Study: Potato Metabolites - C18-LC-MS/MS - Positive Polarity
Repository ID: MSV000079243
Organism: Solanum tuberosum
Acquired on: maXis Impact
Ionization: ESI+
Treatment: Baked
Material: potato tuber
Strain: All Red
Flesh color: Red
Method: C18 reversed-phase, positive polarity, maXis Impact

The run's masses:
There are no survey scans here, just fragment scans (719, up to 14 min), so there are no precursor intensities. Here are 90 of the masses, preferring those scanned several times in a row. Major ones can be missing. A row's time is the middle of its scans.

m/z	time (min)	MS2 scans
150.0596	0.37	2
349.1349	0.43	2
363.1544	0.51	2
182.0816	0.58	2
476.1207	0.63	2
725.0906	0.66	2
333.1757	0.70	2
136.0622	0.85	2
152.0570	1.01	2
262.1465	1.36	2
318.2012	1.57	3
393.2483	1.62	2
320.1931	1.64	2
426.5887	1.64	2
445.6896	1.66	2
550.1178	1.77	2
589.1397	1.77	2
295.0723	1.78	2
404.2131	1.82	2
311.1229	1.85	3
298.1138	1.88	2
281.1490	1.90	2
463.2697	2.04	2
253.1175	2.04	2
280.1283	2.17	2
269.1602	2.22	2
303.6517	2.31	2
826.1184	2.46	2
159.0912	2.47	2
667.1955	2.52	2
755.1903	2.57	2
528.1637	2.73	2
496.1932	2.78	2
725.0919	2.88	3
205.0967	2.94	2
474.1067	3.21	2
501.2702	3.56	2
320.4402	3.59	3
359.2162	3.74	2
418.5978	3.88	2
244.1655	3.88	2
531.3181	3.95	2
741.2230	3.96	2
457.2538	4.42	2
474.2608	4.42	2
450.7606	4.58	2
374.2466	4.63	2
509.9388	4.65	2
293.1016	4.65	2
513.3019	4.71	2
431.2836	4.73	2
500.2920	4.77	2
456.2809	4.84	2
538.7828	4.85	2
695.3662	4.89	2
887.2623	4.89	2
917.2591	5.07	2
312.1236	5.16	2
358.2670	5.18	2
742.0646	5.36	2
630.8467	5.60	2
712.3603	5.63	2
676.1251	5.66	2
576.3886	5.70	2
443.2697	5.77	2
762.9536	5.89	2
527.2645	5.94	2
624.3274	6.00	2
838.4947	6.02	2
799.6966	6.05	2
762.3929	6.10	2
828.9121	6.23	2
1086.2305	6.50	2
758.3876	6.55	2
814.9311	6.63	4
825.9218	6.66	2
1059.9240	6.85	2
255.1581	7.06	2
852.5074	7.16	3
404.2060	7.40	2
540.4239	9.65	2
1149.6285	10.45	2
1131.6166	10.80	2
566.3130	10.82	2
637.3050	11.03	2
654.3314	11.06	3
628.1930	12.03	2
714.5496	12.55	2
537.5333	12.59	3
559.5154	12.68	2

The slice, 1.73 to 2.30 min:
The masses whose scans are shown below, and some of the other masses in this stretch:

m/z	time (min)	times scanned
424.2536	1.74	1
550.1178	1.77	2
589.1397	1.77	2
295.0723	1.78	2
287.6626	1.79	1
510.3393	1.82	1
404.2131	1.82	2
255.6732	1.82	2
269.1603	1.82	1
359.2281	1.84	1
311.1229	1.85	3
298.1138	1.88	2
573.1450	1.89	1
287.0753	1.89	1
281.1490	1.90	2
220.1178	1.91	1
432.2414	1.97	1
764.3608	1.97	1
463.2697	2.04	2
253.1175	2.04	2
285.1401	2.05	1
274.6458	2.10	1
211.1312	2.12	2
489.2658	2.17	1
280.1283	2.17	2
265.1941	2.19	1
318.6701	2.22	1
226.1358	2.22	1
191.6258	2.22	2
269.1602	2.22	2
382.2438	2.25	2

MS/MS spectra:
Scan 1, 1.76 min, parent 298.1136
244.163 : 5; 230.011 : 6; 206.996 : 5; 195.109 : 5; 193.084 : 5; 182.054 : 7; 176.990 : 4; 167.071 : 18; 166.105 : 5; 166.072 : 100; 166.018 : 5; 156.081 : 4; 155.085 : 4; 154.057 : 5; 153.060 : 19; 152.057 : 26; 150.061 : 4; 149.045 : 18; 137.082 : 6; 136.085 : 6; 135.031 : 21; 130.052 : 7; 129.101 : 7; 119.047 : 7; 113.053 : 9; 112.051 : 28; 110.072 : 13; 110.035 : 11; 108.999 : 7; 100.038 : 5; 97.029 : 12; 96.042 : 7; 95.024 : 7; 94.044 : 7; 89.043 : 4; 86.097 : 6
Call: Best ion formula, uncertain: C11H16N5O5+.
Peak formulas, by exact mass: 95.024 = C4H3N2O+; 97.029 = C5H5O2+; 100.038 = C4H6NO2+; 110.035 = C4H4N3O+; 110.072 = C5H8N3+; 112.051 = C4H6N3O+; 135.031 = C5H3N4O+; 137.082 = C6H9N4+; 149.045 = C5H9O5+; 152.057 = C5H6N5O+; 166.072 = C6H8N5O+

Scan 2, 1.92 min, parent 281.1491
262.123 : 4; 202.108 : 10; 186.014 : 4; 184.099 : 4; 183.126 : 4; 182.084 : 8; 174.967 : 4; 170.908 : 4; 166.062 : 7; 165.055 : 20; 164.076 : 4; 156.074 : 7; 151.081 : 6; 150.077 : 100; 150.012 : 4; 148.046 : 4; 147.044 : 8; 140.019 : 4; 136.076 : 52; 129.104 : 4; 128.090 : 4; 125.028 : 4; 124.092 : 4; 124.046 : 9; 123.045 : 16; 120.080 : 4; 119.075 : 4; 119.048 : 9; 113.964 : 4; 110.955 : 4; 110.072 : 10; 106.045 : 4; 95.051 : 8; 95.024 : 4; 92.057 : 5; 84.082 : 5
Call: Ion C14H21N2O4+, likely [M+H]+ of C14H20N2O4; structure open.

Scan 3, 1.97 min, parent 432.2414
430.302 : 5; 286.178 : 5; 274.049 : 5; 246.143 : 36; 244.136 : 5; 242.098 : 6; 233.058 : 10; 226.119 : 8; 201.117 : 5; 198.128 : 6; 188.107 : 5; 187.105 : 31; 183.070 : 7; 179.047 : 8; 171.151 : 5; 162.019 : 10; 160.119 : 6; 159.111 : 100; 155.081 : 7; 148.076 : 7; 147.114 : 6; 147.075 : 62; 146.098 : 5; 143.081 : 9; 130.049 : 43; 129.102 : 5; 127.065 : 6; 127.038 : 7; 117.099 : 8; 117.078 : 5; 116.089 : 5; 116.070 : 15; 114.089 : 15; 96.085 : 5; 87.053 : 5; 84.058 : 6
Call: Fragments with one fitting formula: 155.081 C7H11N2O2+, 143.081 C6H11N2O2+, 116.070 C5H10NO2+.

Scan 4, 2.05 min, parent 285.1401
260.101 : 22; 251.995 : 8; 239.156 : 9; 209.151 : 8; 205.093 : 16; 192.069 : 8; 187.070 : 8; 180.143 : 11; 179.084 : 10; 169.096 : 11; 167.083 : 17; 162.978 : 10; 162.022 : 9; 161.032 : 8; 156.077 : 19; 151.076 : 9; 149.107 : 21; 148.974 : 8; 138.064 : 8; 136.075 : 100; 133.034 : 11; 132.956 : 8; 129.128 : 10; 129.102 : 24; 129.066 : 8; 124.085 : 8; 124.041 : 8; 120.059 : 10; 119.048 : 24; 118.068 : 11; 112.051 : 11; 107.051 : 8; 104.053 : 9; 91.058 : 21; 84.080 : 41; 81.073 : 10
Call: Fragments with one fitting formula: 149.107 C9H13N2+, 84.080 C5H10N+. Commonly read as 84.080 (lysine or pipecolate immonium), though other structures fit.

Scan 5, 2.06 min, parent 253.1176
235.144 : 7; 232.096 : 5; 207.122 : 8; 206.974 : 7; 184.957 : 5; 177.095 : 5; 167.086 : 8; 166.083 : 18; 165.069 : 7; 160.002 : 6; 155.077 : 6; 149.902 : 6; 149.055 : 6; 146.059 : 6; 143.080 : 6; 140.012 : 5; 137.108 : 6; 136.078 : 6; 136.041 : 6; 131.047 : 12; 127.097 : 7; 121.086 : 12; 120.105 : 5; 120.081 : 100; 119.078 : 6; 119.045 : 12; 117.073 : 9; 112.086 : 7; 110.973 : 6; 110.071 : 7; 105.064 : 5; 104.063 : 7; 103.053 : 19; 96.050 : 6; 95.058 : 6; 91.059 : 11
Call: Ion C12H17N2O4+, likely [M+H]+ of C12H16N2O4; structure open.
Peak formulas, by exact mass: 119.045 = C3H7N2O3+; 137.108 = C8H13N2+; 146.059 = C9H8NO+; 149.055 = C4H9N2O4+

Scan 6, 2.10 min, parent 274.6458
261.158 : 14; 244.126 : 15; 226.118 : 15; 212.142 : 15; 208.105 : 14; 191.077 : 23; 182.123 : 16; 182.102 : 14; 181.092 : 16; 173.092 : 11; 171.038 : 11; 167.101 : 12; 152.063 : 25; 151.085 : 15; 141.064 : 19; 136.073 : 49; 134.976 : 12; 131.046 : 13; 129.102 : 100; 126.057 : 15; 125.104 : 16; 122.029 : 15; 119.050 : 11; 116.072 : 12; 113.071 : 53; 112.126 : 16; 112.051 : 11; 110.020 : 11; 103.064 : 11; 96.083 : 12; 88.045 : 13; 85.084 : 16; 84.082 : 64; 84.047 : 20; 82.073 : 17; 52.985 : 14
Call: Unknown.

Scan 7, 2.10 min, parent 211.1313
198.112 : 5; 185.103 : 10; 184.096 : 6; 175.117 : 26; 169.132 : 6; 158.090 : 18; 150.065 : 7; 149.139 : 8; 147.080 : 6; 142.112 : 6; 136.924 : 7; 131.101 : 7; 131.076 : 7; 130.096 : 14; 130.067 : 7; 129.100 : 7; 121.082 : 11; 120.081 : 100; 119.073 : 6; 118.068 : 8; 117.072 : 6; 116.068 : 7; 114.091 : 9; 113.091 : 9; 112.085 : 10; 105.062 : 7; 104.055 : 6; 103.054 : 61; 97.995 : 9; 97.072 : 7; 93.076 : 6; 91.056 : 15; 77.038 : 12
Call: Fragments with one fitting formula: 149.139 C5H17N4O+, 77.038 C6H5+.

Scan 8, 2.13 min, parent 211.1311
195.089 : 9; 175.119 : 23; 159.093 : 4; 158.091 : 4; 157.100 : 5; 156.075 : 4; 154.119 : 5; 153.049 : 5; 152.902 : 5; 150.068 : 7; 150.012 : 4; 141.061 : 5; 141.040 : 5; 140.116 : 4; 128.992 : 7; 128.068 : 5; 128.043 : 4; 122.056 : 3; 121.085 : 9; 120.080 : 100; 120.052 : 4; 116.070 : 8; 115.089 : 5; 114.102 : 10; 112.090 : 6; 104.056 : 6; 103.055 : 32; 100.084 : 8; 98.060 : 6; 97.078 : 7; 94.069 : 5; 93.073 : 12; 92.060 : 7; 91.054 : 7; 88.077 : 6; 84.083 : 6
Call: Fragments with one fitting formula: 114.102 C5H12N3+, 91.054 C7H7+.

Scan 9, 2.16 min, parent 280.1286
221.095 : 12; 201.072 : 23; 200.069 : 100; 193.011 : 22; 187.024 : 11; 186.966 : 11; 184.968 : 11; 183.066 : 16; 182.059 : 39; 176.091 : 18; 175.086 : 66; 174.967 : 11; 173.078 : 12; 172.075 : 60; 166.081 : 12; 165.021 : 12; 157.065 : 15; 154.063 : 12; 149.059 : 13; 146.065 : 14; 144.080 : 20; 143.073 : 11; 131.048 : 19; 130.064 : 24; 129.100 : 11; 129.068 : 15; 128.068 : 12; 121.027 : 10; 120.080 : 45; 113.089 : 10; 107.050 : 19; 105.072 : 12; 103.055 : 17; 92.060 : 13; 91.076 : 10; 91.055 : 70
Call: [M+H]+ of C13H17N3O4; a weak lead is asparaginyl-phenylalanine, NC(=O)CC(N)C(=O)NC(Cc1ccccc1)C(=O)O or something close to it.
Peak formulas, by exact mass: 91.055 = C7H7+; 91.076 = C4H11O2+; 103.055 = C8H7+; 121.027 = C5H3N3O+•; 131.048 = C9H7O+; 143.073 = C10H9N+•; 144.080 = C10H10N+; 149.059 = C9H9O2+; 154.063 = C8H10O3+•; 157.065 = C11H9O+; 166.081 = C4H12N3O4+; 172.075 = C11H10NO+; 175.086 = C10H11N2O+; 182.059 = C12H8NO+; 183.066 = C9H11O4+ (C4H7N3 lost)

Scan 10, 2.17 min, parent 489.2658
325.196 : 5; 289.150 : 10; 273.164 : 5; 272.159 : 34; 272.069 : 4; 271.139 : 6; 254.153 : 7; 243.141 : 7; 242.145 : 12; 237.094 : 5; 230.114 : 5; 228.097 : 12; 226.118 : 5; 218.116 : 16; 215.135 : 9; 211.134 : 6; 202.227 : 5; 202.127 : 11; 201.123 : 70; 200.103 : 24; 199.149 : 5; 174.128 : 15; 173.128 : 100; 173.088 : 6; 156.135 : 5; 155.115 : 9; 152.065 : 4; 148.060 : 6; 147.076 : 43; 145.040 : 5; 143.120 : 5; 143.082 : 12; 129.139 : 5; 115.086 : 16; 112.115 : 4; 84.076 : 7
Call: Fragments with one fitting formula: 174.128 C12H16N+, 147.076 C5H11N2O3+, 143.082 C6H11N2O2+, 129.139 C7H17N2+, 115.086 C5H11N2O+.

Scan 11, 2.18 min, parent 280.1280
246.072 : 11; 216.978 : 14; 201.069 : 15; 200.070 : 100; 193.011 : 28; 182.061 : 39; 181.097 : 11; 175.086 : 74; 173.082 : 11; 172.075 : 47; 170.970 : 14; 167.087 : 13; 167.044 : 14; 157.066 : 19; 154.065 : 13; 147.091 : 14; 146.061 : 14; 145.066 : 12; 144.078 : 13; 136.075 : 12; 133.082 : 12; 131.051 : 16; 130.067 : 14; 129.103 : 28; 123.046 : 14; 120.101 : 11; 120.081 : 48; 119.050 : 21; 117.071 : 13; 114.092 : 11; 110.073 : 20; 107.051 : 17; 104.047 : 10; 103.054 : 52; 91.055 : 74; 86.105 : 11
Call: [M+H]+ of C13H17N3O4; a weak lead is asparaginyl-phenylalanine, NC(=O)CC(N)C(=O)NC(Cc1ccccc1)C(=O)O or something close to it. Class: Carboxylic acids and derivatives.
Peak formulas, by exact mass: 91.055 = C7H7+; 103.054 = C8H7+; 114.092 = C6H12NO+; 120.101 = C5H14NO2+; 136.075 = C8H10NO+; 145.066 = C10H9O+; 154.065 = C11H8N+; 157.066 = C11H9O+; 167.044 = C7H7N2O3+; 172.075 = C11H10NO+; 175.086 = C10H11N2O+; 181.097 = C9H13N2O2+ (C4H5NO2 lost); 182.061 = C12H8NO+; 200.070 = C12H10NO2+

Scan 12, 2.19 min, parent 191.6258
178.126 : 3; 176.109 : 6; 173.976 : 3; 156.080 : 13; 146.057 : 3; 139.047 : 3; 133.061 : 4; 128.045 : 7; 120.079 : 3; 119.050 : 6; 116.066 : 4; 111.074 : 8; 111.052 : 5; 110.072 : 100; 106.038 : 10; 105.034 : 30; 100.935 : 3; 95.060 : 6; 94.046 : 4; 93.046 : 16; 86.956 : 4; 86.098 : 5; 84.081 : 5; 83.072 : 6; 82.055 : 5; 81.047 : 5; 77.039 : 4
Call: Unknown.

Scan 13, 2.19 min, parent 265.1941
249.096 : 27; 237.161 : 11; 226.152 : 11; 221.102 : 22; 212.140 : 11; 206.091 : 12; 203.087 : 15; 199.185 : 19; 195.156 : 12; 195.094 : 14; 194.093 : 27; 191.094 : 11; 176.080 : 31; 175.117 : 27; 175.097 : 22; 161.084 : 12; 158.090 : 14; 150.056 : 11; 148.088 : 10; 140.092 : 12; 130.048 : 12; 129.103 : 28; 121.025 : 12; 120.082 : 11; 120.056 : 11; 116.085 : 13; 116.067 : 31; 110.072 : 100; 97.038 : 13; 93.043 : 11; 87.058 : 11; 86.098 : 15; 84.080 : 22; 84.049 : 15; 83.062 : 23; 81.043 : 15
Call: Not annotated.

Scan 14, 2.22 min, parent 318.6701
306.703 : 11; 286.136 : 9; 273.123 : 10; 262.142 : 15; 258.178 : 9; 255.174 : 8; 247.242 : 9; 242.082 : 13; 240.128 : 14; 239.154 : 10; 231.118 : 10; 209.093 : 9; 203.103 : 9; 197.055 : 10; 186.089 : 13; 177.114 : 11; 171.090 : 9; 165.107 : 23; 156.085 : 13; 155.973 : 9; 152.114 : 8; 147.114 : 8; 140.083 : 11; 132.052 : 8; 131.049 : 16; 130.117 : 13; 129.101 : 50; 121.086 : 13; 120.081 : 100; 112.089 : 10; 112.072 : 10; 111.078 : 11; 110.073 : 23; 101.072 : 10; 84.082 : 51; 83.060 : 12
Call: Fragments with one fitting formula: 83.060 C4H7N2+.

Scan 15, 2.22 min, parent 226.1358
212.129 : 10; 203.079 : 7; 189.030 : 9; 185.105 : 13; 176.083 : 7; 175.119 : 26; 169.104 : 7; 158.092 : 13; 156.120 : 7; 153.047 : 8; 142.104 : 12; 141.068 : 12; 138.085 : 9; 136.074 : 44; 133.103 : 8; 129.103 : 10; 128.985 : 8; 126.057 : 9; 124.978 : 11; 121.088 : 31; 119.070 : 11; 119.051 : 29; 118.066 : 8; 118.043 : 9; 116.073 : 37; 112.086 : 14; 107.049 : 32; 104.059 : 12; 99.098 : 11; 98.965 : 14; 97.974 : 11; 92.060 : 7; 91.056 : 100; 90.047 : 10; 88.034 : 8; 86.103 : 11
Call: Unassigned.

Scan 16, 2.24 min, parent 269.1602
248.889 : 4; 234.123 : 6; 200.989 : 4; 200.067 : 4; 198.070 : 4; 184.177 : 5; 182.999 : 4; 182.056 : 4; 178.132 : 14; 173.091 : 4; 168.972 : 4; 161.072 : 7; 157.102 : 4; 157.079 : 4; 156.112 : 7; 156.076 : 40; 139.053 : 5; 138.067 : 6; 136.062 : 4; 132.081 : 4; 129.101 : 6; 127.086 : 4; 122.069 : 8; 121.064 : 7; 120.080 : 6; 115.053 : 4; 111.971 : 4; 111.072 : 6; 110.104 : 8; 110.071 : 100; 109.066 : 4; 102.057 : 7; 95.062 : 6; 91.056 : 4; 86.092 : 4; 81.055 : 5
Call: Ion C12H21N4O3+, likely [M+H]+ of C12H20N4O3; structure open. Class: Carboxylic acids and derivatives.
Peak formulas, by exact mass: 110.071 = C5H8N3+; 127.086 = C6H11N2O+; 138.067 = C6H8N3O+; 156.112 = C7H14N3O+; 182.056 = C7H8N3O3+ (C5H13N lost); 234.123 = C12H16N3O2+ (H2O + NH3 lost)

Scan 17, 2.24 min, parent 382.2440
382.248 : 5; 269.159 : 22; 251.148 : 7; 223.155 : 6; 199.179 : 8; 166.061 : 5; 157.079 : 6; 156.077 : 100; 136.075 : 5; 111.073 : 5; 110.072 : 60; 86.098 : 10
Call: [M+H]+ of C18H31N5O4; a weak lead is CCC(C)C(NC(=O)C(N)CC(C)C)C(=O)NC(Cc1cnc[nH]1)C(=O)O or something close to it.
Peak formulas, by exact mass: 110.072 = C5H8N3+; 136.075 = C8H10NO+; 156.077 = C6H10N3O2+; 166.061 = C7H8N3O2+; 223.155 = C11H19N4O+; 382.248 = precursor

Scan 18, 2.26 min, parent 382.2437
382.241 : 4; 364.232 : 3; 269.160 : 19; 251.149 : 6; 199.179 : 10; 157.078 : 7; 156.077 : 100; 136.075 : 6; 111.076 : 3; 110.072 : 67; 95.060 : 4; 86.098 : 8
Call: [M+H]+ of C18H31N5O4; a weak lead is CCC(C)C(NC(=O)C(N)CC(C)C)C(=O)NC(Cc1cnc[nH]1)C(=O)O or something close to it. Class: Polypeptides.
Peak formulas, by exact mass: 110.072 = C5H8N3+; 136.075 = C8H10NO+; 156.077 = C6H10N3O2+; 251.149 = C12H19N4O2+; 269.160 = C12H21N4O3+; 382.241 = precursor

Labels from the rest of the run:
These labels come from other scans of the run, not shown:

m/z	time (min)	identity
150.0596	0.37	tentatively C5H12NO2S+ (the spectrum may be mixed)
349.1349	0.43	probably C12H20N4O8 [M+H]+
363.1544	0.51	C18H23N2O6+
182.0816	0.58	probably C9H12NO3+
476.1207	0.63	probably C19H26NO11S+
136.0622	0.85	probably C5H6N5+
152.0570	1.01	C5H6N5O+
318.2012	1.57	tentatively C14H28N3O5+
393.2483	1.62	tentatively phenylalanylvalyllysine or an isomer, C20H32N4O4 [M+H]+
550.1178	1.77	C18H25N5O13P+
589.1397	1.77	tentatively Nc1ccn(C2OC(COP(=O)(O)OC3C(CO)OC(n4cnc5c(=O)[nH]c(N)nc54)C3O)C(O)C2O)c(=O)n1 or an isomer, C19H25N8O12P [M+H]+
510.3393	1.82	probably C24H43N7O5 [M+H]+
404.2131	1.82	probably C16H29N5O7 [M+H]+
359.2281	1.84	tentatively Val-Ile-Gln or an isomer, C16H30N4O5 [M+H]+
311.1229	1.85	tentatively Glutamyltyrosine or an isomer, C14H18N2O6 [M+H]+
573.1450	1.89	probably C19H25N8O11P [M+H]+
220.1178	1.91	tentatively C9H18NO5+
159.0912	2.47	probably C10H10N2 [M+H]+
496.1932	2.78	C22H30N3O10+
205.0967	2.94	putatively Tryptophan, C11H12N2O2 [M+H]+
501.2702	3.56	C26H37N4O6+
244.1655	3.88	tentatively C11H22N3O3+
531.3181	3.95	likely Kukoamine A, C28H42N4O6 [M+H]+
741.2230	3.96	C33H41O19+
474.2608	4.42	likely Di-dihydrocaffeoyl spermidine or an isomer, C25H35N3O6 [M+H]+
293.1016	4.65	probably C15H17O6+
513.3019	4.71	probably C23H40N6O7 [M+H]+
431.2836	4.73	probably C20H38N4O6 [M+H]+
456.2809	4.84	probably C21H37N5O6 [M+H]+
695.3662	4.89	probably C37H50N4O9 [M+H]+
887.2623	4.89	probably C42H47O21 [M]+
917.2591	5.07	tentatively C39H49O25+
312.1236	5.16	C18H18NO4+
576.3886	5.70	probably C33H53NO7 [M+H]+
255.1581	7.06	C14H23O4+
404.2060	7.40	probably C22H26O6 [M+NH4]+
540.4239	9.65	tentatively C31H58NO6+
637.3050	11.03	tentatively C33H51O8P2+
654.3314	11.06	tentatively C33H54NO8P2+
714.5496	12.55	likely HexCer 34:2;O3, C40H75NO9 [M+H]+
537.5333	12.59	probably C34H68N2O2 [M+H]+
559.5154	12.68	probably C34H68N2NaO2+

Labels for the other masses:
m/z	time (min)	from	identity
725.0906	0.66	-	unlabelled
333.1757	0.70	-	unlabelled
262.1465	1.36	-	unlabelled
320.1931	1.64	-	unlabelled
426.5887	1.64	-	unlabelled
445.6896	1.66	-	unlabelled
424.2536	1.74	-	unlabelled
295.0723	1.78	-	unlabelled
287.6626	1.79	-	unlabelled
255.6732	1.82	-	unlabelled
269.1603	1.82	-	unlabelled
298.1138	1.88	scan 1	tentatively C11H16N5O5+
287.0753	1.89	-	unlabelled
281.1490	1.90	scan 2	probably C14H20N2O4 [M+H]+
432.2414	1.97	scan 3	unlabelled
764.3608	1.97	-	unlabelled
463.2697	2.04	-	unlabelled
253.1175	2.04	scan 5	probably C12H16N2O4 [M+H]+
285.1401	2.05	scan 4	unlabelled
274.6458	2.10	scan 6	unlabelled
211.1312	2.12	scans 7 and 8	unlabelled
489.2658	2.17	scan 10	unlabelled
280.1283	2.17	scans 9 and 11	tentatively asparaginyl-phenylalanine or an isomer, C13H17N3O4 [M+H]+
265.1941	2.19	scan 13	unlabelled
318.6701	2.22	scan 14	unlabelled
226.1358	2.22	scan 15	unlabelled
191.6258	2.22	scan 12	unlabelled
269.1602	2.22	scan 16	probably C12H20N4O3 [M+H]+
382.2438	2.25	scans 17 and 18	tentatively CCC(C)C(NC(=O)C(N)CC(C)C)C(=O)NC(Cc1cnc[nH]1)C(=O)O or an isomer, C18H31N5O4 [M+H]+
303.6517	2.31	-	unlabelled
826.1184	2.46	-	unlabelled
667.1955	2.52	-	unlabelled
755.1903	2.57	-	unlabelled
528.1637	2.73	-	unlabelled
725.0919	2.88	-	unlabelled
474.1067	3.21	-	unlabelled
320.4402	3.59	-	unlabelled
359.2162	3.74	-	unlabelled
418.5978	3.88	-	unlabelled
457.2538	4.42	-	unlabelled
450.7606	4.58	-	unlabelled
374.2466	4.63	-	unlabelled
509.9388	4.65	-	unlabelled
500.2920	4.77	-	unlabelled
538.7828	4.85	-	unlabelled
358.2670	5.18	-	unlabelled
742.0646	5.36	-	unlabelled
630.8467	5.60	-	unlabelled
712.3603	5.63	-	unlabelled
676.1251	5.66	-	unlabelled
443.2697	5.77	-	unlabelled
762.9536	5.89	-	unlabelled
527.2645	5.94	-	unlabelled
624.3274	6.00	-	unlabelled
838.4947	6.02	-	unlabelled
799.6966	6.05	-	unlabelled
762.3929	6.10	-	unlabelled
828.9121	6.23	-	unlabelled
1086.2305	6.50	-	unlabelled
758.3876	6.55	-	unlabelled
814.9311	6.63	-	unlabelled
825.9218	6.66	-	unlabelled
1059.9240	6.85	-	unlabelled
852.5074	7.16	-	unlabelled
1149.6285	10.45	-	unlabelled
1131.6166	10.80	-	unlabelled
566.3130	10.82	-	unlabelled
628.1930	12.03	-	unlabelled